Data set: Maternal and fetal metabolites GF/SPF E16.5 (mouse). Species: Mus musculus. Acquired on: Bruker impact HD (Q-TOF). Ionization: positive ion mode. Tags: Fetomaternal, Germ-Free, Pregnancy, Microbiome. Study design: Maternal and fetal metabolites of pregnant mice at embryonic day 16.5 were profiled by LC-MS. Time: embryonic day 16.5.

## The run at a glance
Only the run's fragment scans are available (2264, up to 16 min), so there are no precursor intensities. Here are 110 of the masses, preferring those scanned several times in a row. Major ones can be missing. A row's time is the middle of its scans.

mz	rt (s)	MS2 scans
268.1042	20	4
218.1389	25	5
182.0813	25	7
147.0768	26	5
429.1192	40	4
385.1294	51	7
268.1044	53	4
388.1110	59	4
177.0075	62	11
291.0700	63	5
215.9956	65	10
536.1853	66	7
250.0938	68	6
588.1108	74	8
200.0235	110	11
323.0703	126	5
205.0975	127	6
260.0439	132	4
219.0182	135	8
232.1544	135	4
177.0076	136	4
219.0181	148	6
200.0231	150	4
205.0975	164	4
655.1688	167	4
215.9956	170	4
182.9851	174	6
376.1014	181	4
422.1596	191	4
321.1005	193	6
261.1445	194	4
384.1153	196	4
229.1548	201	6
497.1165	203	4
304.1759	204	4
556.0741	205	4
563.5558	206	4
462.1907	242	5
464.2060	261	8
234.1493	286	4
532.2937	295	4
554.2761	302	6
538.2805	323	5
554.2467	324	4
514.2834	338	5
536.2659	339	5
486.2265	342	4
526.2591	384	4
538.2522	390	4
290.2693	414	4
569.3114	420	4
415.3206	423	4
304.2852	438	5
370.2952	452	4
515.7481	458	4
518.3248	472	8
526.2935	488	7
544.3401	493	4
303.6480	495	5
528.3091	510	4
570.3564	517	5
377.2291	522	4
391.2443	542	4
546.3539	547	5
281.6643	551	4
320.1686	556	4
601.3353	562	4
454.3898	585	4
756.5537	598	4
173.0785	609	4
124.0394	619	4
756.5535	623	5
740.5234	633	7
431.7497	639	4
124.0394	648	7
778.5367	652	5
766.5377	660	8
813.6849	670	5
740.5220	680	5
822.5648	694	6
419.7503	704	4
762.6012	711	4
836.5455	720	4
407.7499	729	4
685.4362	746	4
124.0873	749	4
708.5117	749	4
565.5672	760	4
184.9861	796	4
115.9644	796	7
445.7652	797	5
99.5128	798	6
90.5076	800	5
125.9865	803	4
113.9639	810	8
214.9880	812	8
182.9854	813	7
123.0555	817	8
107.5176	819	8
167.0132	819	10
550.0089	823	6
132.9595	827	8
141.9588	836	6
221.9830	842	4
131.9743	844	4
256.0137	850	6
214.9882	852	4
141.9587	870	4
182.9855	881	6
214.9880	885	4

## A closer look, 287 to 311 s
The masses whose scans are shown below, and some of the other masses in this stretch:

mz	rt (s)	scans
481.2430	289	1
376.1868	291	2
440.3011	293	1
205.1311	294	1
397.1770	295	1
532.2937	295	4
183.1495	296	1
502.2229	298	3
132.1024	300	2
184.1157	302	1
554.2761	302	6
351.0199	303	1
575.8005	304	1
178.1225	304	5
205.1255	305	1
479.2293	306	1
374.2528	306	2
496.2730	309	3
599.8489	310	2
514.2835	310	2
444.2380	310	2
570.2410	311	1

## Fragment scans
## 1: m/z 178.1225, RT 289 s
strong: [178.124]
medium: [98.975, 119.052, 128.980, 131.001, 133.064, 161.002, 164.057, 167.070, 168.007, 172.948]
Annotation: Best ion formula, uncertain: C11H16NO+. This scan alone may not settle the call.

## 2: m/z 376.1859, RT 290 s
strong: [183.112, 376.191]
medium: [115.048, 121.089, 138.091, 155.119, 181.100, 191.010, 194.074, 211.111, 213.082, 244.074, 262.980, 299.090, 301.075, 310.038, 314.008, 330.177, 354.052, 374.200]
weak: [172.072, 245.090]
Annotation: Low-mass fragments fit 155.119 C8H15N2O+, 138.091 C8H12NO+.

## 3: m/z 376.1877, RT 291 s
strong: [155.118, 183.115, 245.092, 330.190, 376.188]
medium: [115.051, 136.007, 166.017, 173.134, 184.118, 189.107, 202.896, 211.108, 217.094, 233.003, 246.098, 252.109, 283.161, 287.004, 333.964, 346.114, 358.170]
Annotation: Low-mass fragments fit 155.118 C8H15N2O+, 115.051 C4H7N2O2+.

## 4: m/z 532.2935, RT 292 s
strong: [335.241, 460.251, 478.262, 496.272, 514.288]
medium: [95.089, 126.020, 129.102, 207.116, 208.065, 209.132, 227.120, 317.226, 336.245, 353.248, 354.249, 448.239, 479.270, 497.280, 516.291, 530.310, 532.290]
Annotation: Likely formula C26H45NO8S ([M+H]+, ion C26H46NO8S+). (p = 0.94).
Assigned peaks:
532.290 = precursor
497.280 = C26H43NO6S+•
496.272 = C26H42NO6S+ (2 H2O lost)
479.270 = C26H41NO5S+•
478.262 = C26H40NO5S+ (3 H2O lost)
460.251 = C26H38NO4S+
354.249 = C16H36NO7+
353.248 = C24H33O2+
317.226 = C24H29+
209.132 = C16H17+
207.116 = C16H15+

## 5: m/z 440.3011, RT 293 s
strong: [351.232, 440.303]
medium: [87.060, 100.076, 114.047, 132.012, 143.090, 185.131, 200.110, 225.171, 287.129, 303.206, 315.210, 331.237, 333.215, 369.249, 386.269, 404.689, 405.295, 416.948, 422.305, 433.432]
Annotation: Best ion formula, uncertain: C24H42NO6+.

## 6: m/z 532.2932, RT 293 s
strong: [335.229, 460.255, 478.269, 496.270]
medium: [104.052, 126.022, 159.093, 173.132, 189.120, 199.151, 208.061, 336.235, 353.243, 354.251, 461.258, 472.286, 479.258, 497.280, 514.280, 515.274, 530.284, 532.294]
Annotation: The ion is C26H46NO8S+. This scan alone may not settle the call.

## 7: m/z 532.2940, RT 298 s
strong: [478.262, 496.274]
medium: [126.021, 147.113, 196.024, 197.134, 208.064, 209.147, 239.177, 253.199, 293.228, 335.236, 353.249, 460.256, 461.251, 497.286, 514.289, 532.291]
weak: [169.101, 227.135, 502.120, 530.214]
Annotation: Likely formula C26H45NO8S ([M+H]+, ion C26H46NO8S+). (p = 0.91).
Assigned peaks:
532.291 = precursor
496.274 = C26H42NO6S+ (2 H2O lost)
478.262 = C26H40NO5S+ (3 H2O lost)
353.249 = C21H37O2S+
335.236 = C24H31O+
253.199 = C16H29S+
208.064 = C7H14NO4S+
196.024 = C8H6NO5+
169.101 = C13H13+

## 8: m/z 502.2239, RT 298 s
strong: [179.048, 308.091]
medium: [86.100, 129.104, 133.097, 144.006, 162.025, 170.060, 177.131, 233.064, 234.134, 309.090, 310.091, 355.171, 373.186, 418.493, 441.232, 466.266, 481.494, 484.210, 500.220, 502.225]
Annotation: Low-mass fragments fit 133.097 C5H13N2O2+.

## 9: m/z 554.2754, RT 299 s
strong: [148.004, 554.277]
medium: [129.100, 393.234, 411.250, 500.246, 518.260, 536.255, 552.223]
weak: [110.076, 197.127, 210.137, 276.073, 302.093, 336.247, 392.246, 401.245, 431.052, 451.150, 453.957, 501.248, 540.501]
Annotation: The ion is C26H45NNaO8S+. (p = 0.97).
Assigned peaks:
554.277 = precursor
393.234 = C22H35NO3S+•
392.246 = C19H38NO5S+

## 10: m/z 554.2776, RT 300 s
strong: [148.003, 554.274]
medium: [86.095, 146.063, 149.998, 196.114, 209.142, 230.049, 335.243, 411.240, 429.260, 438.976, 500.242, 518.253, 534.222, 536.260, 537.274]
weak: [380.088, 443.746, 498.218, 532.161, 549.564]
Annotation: The ion is C26H45NNaO8S+. (p = 0.97). Likely class: Steroids and steroid derivatives.
Assigned peaks:
554.274 = precursor
537.274 = C26H44NNaO7S+•
429.260 = C24H38NaO5+
411.240 = C19H39O7S+
335.243 = C17H35O6+
230.049 = C9H12NO4S+
209.142 = C12H19NO2+•
196.114 = C9H19NNaS+
149.998 = C5H5NNaOS+
146.063 = C6H12NOS+

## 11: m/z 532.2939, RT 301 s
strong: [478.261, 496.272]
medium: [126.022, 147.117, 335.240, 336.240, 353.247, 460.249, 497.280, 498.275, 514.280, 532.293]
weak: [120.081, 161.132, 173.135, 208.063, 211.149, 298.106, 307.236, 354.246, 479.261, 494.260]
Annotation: Likely formula C26H45NO8S ([M+H]+, ion C26H46NO8S+). (p = 0.87). Likely class: Steroids and steroid derivatives.
Assigned peaks:
532.293 = precursor
497.280 = C26H43NO6S+•
496.272 = C26H42NO6S+ (2 H2O lost)
478.261 = C26H40NO5S+ (3 H2O lost)
353.247 = C24H33O2+
335.240 = C21H35OS+
161.132 = C12H17+
147.117 = C11H15+
126.022 = C2H8NO3S+

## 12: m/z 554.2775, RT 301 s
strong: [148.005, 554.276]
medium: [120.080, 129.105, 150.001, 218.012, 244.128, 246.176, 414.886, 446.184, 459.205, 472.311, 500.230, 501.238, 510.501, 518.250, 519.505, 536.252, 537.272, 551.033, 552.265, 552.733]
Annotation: Best ion formula, uncertain: C26H45NNaO8S+.

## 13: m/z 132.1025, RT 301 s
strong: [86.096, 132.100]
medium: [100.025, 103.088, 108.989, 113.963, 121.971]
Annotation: Formula candidates: C6H14NO2+ 0.20. Mass differences fit CH2O2 to 86.096. Low-mass fragments fit 86.096 C5H12N+.

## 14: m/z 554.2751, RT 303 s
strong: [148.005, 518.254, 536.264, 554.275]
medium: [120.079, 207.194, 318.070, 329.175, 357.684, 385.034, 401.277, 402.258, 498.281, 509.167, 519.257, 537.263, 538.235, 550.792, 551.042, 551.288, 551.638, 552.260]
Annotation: Likely formula C26H45NO8S ([M+Na]+, ion C26H45NNaO8S+).

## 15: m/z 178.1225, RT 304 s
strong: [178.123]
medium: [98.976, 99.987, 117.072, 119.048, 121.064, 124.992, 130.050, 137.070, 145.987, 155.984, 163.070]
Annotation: Best ion formula, uncertain: C11H16NO+. This scan alone may not settle the call.

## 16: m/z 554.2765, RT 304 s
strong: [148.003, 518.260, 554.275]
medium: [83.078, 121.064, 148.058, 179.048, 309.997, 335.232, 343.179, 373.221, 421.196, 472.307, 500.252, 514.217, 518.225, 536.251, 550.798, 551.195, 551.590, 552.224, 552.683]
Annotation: Best ion formula, uncertain: C26H45NNaO8S+.

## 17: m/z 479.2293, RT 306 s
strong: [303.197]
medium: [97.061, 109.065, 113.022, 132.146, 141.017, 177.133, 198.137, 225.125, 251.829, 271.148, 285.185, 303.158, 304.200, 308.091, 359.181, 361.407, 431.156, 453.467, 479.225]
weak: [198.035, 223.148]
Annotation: Mass differences fit C6H8O6 to 303.197. Low-mass fragments fit 109.065 C7H9O+.

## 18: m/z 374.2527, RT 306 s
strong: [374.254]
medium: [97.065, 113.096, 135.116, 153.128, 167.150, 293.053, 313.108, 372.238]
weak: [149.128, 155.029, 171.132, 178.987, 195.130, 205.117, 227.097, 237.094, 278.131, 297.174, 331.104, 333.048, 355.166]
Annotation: Formula candidates: C19H36NO6+ 0.10. Low-mass fragments fit 153.128 C10H17O+, 149.128 C6H17N2O2+, 135.116 C10H15+, 113.096 C7H13O+, 97.065 C6H9O+.

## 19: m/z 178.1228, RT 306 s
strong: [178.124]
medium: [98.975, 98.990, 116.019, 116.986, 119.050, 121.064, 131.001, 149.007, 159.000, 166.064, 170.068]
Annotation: Best ion formula, uncertain: C11H16NO+. This scan alone may not settle the call.

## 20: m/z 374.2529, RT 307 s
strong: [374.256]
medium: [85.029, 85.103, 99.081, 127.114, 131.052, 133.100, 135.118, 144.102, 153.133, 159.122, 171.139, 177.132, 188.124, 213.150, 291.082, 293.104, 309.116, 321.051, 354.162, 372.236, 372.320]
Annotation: Low-mass fragments fit 144.102 C7H14NO2+, 135.118 C10H15+, 133.100 C10H13+, 99.081 C6H11O+, 85.029 C4H5O2+.

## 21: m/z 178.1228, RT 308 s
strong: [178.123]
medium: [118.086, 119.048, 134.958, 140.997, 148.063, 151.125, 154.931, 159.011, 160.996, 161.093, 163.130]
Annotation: Best ion formula, uncertain: C11H16NO+. This scan alone may not settle the call.

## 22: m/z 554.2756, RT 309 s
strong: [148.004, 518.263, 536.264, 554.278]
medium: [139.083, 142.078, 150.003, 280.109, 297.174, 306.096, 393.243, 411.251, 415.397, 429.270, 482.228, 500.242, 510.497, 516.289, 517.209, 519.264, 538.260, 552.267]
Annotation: Best ion formula, uncertain: C26H45NNaO8S+. (p = 0.85).
Assigned peaks:
554.278 = precursor
538.260 = C26H43NaO8S+•
536.264 = C26H43NNaO7S+ (H2O lost)
393.243 = C21H38NaO3S+
306.096 = C13H17NNaO6+
297.174 = C13H29O5S+
150.003 = C3H4NO6+
148.004 = C2H7NNaO3S+

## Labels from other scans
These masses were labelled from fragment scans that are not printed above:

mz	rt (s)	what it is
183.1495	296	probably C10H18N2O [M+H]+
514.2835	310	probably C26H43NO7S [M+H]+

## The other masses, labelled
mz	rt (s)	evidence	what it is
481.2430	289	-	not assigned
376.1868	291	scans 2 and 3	not assigned
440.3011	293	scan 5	tentatively C24H42NO6+
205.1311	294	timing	probably [M+Na]+ of the molecule that gives 183.1495 (C10H18N2O)
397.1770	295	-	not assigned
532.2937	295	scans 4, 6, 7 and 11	probably C26H45NO8S [M+H]+
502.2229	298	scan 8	not assigned
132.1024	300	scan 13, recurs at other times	not assigned (perhaps background, or a peak's tail)
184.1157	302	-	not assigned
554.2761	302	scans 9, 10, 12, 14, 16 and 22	probably C26H45NO8S [M+Na]+
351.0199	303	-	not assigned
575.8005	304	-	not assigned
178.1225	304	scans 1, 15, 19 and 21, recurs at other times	tentatively C11H16NO+ (perhaps background, or a peak's tail)
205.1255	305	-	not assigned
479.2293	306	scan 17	not assigned
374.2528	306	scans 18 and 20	not assigned
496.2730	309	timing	probably [M+H-H2O]+ of the molecule that gives 514.2835 (C26H43NO7S)
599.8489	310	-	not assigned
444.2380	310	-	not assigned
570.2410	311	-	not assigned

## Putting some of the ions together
- At 296 s, 2 masses probably come from one molecule, C10H18N2O: 183.1495 [M+H]+ and 205.1311 [M+Na]+.
- At 310 s, 2 masses probably come from one molecule, C26H43NO7S: 514.2835 [M+H]+ and 496.2730 [M+H-H2O]+.